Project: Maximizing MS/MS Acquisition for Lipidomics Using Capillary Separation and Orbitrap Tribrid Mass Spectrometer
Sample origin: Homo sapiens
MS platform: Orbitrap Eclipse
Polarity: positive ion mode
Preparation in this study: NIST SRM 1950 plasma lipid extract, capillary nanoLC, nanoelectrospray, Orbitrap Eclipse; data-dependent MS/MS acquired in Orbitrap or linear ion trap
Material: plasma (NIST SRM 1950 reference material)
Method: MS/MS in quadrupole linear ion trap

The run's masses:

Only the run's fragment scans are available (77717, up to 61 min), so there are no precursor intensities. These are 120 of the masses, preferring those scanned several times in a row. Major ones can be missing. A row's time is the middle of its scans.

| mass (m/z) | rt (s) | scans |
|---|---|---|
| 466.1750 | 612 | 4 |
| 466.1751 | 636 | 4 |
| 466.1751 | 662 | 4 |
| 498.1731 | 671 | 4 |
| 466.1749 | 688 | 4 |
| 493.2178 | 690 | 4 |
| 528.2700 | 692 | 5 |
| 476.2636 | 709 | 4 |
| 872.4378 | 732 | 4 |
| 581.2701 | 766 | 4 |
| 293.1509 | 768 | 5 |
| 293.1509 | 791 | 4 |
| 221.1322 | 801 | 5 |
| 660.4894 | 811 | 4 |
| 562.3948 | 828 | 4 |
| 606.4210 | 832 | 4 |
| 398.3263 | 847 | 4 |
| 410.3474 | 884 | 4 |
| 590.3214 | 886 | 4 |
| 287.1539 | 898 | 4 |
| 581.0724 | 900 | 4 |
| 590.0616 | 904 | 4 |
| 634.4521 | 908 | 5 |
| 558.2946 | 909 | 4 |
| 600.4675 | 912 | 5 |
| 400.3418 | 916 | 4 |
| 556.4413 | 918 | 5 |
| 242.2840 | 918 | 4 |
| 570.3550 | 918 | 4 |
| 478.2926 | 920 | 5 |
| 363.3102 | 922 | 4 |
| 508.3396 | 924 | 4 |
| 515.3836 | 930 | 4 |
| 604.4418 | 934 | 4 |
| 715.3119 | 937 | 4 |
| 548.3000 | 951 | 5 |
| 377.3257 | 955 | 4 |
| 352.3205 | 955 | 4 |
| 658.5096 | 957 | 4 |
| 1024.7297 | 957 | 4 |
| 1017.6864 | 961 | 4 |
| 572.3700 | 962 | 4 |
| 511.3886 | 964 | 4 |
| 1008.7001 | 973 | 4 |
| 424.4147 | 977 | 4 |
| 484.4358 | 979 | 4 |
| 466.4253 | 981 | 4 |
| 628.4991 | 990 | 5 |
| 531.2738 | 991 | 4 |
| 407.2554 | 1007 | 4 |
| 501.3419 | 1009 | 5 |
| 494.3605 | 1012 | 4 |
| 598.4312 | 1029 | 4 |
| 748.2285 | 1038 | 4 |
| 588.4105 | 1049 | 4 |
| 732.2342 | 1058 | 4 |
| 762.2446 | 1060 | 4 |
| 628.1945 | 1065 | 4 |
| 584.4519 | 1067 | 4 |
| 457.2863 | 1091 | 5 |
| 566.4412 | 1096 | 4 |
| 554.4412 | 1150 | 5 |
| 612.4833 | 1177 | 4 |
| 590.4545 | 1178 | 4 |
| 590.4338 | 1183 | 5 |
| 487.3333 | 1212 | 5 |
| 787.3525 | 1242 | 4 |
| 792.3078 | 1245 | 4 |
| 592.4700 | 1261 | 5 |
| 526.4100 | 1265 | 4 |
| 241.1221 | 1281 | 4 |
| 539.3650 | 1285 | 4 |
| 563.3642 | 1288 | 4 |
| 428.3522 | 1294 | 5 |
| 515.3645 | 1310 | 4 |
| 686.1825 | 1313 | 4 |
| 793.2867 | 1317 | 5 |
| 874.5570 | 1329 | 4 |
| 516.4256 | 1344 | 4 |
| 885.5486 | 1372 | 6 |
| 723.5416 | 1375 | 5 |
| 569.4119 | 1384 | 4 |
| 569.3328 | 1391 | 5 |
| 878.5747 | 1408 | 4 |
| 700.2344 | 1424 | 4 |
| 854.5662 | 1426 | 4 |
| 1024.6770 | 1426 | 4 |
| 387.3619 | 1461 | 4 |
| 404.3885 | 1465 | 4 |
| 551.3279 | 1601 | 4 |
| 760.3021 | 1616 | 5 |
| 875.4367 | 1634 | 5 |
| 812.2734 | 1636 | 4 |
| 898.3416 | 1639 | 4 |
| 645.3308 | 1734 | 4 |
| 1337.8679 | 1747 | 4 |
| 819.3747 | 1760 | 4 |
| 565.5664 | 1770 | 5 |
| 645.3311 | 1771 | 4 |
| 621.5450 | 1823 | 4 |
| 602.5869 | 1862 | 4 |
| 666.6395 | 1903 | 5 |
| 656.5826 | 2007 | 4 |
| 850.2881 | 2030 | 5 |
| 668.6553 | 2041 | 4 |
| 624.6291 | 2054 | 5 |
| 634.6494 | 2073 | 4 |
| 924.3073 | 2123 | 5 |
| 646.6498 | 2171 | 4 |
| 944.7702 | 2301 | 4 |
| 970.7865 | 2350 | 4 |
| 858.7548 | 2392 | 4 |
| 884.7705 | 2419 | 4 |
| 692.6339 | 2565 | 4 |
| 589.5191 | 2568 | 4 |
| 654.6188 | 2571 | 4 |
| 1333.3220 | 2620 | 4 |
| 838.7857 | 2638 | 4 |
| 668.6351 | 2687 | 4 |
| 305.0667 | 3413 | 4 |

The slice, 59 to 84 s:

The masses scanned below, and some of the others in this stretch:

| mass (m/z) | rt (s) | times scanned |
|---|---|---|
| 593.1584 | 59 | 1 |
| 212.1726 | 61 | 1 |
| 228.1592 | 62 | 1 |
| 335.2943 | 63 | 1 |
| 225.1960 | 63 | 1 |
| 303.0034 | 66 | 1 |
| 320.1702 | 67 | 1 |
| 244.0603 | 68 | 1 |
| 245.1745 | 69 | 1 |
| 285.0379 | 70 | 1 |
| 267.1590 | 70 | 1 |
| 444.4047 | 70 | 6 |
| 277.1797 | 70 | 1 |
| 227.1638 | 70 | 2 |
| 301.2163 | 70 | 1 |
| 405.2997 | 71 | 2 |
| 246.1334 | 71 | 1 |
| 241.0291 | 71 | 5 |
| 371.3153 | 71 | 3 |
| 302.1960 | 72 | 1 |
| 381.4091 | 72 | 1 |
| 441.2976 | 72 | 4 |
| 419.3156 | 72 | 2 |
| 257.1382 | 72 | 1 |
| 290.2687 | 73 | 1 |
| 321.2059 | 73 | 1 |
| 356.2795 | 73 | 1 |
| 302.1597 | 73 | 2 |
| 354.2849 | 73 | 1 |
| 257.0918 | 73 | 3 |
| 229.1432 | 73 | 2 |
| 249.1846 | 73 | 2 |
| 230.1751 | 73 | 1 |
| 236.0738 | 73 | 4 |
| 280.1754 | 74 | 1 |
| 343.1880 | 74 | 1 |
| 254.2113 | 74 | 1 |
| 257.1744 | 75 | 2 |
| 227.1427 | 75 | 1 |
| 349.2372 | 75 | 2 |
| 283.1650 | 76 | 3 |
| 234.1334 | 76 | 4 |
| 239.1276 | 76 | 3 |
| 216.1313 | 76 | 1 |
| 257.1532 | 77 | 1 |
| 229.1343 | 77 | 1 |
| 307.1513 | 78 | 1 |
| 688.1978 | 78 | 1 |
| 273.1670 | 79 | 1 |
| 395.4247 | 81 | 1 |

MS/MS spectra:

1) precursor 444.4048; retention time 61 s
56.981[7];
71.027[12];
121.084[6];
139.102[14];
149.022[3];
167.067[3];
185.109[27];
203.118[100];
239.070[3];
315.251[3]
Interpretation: Best ion formula, uncertain: C26H54NO4+. Some main peaks are unassigned, so the spectrum may be mixed.

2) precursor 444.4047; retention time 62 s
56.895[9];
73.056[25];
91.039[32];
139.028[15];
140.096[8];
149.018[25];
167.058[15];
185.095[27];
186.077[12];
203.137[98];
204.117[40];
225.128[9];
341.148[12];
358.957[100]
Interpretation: Best ion formula, uncertain: C26H54NO4+. Some main peaks are unassigned, so the spectrum may be mixed.

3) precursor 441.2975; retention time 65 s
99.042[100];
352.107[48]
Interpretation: Likely Maxacalcitol, C=C1C(=CC=C2CCCC3(C)C2CCC3C(C)OCCC(C)(C)O)CC(O)CC1O (C26H42O4, [M+Na]+). This scan alone may not settle the call.
Fragment ions: m/z 99.042 C3H8NaO2+
Candidates for C26H42O4 [M+Na]+, with the chance of each: Maxacalcitol, C=C1C(=CC=C2CCCC3(C)C2CCC3C(C)OCCC(C)(C)O)CC(O)CC1O (0.87); other (0.13)

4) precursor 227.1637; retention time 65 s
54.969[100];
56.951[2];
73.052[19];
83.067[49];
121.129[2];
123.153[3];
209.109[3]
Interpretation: Best ion formula, uncertain: C13H23O3+. This scan alone may not settle the call. Some main peaks are unassigned, so the spectrum may be mixed.

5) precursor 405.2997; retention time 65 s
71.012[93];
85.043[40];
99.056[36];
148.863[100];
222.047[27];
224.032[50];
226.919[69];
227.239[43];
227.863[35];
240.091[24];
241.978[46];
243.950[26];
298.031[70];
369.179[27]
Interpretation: Unassigned.

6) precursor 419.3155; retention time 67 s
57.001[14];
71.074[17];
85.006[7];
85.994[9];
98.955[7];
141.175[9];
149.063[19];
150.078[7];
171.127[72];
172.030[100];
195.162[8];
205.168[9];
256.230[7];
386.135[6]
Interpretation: Best ion formula, uncertain: C26H43O4+. Some main peaks are unassigned, so the spectrum may be mixed.

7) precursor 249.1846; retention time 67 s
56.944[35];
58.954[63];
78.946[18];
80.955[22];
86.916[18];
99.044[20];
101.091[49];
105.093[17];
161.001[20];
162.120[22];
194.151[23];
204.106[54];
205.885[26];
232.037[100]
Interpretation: No annotation.

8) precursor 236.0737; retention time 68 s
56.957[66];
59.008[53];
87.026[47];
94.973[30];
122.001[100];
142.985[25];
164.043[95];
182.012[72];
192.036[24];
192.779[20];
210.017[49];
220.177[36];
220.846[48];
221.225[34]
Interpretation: Best ion formula, uncertain: C12H14NO2S+. This scan alone may not settle the call. Some main peaks are unassigned, so the spectrum may be mixed.

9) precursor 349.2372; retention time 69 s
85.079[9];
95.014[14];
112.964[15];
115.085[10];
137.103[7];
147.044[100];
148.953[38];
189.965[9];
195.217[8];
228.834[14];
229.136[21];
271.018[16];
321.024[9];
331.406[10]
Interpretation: Ion formula C21H33O4+; adduct and structure open.

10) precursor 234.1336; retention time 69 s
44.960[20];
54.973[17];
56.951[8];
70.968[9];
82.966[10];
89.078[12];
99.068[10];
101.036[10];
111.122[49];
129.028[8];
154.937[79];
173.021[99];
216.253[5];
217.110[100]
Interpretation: Best ion formula, uncertain: C10H20NO5+. Some main peaks are unassigned, so the spectrum may be mixed.

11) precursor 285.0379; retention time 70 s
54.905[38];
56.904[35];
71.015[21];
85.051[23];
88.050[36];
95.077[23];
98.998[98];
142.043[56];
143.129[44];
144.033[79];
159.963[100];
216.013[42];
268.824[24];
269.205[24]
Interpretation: Not annotated.

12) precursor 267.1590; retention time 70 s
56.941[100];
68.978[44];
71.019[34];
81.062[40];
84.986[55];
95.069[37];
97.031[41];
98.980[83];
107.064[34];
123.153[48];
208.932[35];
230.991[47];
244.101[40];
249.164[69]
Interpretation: Best ion formula, uncertain: C15H23O4+. Some main peaks are unassigned, so the spectrum may be mixed.

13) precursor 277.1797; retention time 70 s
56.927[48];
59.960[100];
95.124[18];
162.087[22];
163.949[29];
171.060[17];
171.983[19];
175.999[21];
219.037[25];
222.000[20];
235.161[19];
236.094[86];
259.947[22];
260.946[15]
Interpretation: Best ion formula, uncertain: C17H25O3+. Some main peaks are unassigned, so the spectrum may be mixed.

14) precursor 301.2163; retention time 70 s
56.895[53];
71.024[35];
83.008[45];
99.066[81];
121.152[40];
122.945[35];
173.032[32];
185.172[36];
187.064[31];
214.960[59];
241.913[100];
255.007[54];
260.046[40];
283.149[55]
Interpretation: Precursor loses C6H12O6 to 121.152.

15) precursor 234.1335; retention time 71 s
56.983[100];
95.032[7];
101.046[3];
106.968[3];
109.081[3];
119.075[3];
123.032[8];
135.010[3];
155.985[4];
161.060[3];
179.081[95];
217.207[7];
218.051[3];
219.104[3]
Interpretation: Best ion formula, uncertain: C10H20NO5+. This ion alone may not settle the call. Some main peaks are unassigned, so the spectrum may be mixed.

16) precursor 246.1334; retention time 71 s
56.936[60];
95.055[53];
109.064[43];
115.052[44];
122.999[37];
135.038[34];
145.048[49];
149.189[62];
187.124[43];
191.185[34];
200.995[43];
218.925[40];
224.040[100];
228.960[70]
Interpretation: Unassigned.

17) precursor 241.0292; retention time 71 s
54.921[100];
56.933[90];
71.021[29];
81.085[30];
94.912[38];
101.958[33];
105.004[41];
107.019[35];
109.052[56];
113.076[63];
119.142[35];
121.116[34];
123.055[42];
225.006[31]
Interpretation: No confident match or formula.

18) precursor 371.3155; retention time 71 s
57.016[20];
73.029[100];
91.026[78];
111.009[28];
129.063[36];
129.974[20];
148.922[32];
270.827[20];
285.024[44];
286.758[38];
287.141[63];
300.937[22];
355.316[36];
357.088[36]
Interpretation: Best ion formula, uncertain: C22H43O4+. Some main peaks are unassigned, so the spectrum may be mixed.

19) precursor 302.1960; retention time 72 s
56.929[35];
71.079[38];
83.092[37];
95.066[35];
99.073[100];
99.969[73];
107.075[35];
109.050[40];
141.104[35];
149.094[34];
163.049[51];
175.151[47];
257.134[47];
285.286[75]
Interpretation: Best ion formula, uncertain: C15H28NO5+. Some main peaks are unassigned, so the spectrum may be mixed.

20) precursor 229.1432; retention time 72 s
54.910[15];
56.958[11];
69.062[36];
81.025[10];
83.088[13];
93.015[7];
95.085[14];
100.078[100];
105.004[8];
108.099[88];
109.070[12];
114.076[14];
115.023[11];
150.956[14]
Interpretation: Best ion formula, uncertain: C12H21O4+. This ion alone may not settle the call. Some main peaks are unassigned, so the spectrum may be mixed.

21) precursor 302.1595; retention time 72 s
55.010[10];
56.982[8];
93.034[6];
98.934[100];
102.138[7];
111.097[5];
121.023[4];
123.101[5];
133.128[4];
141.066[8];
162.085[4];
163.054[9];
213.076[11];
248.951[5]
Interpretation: Ion formula C14H24NO6+; adduct and structure open. This scan alone may not settle the call. Some main peaks are unassigned, so the spectrum may be mixed.

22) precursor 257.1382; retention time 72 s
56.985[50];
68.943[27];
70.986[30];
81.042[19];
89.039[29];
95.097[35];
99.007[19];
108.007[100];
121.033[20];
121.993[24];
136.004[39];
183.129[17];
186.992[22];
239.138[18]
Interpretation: Unassigned.

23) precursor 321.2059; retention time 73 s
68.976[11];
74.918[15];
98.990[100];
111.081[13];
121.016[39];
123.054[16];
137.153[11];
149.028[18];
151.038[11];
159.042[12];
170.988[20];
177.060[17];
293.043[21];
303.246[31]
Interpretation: Best ion formula, uncertain: C19H29O4+. This scan alone may not settle the call. Some main peaks are unassigned, so the spectrum may be mixed.

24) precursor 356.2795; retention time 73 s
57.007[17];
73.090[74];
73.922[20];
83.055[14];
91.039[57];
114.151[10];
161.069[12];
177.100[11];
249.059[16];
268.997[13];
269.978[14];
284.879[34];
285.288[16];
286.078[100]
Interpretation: Not annotated.

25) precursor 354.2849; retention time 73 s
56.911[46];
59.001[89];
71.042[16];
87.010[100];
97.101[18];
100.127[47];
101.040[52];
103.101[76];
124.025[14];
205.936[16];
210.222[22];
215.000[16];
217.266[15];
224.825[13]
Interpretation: Unassigned.

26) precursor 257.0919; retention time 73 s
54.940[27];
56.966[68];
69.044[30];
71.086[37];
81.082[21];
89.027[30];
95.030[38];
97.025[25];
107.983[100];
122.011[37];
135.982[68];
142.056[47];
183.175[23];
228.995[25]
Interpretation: Best ion formula, uncertain: C14H13N2O3+. Some main peaks are unassigned, so the spectrum may be mixed.

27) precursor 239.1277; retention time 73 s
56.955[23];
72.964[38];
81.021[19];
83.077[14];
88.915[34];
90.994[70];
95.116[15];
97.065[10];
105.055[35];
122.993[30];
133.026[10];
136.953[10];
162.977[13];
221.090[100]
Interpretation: No confident match or formula.

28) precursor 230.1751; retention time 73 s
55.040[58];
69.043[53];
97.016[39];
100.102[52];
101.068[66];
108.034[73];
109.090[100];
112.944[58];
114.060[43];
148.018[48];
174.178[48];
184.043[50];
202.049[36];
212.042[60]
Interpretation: Best ion formula, uncertain: C12H24NO3+.

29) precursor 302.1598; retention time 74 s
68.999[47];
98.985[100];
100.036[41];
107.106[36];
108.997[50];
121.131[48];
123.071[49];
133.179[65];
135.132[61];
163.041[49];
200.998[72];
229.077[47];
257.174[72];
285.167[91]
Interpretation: Ion formula C14H24NO6+; adduct and structure open. This scan alone may not settle the call. Some main peaks are unassigned, so the spectrum may be mixed.

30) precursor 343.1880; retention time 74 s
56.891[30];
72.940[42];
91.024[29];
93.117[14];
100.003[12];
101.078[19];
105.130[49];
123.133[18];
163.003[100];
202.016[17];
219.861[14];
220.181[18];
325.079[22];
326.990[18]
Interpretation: Best ion formula, uncertain: C19H28NaO4+. Some main peaks are unassigned, so the spectrum may be mixed.

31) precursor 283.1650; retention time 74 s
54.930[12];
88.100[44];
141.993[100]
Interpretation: Best ion formula, uncertain: C14H23N2O4+. This scan alone may not settle the call. Some main peaks are unassigned, so the spectrum may be mixed.

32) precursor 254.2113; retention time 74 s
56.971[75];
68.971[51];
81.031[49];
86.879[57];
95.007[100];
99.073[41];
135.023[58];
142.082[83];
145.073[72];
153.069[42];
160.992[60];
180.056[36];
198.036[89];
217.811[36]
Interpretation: Best ion formula, uncertain: C15H28NO2+. Some main peaks are unassigned, so the spectrum may be mixed.

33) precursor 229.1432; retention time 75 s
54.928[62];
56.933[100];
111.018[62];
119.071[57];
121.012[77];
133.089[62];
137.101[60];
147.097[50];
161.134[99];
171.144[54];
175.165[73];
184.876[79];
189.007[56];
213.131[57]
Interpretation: Best ion formula, uncertain: C12H21O4+. This ion alone may not settle the call. Some main peaks are unassigned, so the spectrum may be mixed.

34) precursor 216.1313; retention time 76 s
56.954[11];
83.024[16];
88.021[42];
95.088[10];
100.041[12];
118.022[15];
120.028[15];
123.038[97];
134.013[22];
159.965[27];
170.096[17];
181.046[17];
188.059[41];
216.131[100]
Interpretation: Unassigned.

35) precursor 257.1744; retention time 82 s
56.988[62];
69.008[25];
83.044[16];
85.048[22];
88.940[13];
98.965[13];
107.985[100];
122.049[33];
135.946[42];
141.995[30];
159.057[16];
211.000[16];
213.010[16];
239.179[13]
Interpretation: No confident match or formula.

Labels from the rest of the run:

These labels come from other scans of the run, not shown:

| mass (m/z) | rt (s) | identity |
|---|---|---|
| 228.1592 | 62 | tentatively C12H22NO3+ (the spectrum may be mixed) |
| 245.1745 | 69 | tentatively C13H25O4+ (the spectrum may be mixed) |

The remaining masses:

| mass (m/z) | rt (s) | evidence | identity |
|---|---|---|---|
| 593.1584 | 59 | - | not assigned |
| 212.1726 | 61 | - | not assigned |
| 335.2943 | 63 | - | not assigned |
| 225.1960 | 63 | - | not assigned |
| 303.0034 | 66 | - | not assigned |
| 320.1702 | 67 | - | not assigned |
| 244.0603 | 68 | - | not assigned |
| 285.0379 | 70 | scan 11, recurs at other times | not assigned (perhaps background, or a peak's tail) |
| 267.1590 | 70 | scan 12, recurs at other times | tentatively C15H23O4+ (the spectrum may be mixed) (perhaps background, or a peak's tail) |
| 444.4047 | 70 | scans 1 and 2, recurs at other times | tentatively C26H54NO4+ (the spectrum may be mixed) (perhaps background, or a peak's tail) |
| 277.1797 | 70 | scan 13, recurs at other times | tentatively C17H25O3+ (the spectrum may be mixed) (perhaps background, or a peak's tail) |
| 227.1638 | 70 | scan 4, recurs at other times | tentatively C13H23O3+ (the spectrum may be mixed) (perhaps background, or a peak's tail) |
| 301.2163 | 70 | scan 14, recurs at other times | not assigned (perhaps background, or a peak's tail) |
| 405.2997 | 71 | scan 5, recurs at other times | not assigned (perhaps background, or a peak's tail) |
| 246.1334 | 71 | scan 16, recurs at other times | not assigned (perhaps background, or a peak's tail) |
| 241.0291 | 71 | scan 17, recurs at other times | not assigned (perhaps background, or a peak's tail) |
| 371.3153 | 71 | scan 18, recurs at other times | tentatively C22H43O4+ (the spectrum may be mixed) (perhaps background, or a peak's tail) |
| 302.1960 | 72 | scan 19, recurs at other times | tentatively C15H28NO5+ (the spectrum may be mixed) (perhaps background, or a peak's tail) |
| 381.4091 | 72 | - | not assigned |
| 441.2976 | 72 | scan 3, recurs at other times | likely Maxacalcitol, C26H42O4 [M+Na]+ (perhaps background, or a peak's tail) |
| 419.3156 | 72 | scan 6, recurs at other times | tentatively C26H43O4+ (the spectrum may be mixed) (perhaps background, or a peak's tail) |
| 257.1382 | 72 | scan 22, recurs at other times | not assigned (perhaps background, or a peak's tail) |
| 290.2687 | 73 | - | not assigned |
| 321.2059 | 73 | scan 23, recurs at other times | tentatively C19H29O4+ (the spectrum may be mixed) (perhaps background, or a peak's tail) |
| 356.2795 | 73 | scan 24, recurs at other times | not assigned (perhaps background, or a peak's tail) |
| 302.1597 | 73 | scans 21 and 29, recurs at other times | probably C14H24NO6+ (the spectrum may be mixed) (perhaps background, or a peak's tail) |
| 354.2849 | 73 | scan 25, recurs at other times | not assigned (perhaps background, or a peak's tail) |
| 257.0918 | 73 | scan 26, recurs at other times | tentatively C14H13N2O3+ (the spectrum may be mixed) (perhaps background, or a peak's tail) |
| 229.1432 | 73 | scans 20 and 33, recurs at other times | tentatively C12H21O4+ (the spectrum may be mixed) (perhaps background, or a peak's tail) |
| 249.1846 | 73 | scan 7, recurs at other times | not assigned (perhaps background, or a peak's tail) |
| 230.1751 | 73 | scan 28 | tentatively C12H24NO3+ |
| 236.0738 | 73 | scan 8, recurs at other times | tentatively C12H14NO2S+ (the spectrum may be mixed) (perhaps background, or a peak's tail) |
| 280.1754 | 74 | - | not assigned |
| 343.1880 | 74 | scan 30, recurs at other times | tentatively C19H28NaO4+ (the spectrum may be mixed) (perhaps background, or a peak's tail) |
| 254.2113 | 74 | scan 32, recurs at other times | tentatively C15H28NO2+ (the spectrum may be mixed) (perhaps background, or a peak's tail) |
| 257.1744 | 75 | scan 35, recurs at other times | not assigned (perhaps background, or a peak's tail) |
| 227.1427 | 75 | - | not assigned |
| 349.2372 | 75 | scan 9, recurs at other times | probably C21H33O4+ (perhaps background, or a peak's tail) |
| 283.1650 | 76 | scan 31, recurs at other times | tentatively C14H23N2O4+ (the spectrum may be mixed) (perhaps background, or a peak's tail) |
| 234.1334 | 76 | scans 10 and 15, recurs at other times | tentatively C10H20NO5+ (the spectrum may be mixed) (perhaps background, or a peak's tail) |
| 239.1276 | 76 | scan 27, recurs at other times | not assigned (perhaps background, or a peak's tail) |
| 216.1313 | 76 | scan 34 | not assigned |
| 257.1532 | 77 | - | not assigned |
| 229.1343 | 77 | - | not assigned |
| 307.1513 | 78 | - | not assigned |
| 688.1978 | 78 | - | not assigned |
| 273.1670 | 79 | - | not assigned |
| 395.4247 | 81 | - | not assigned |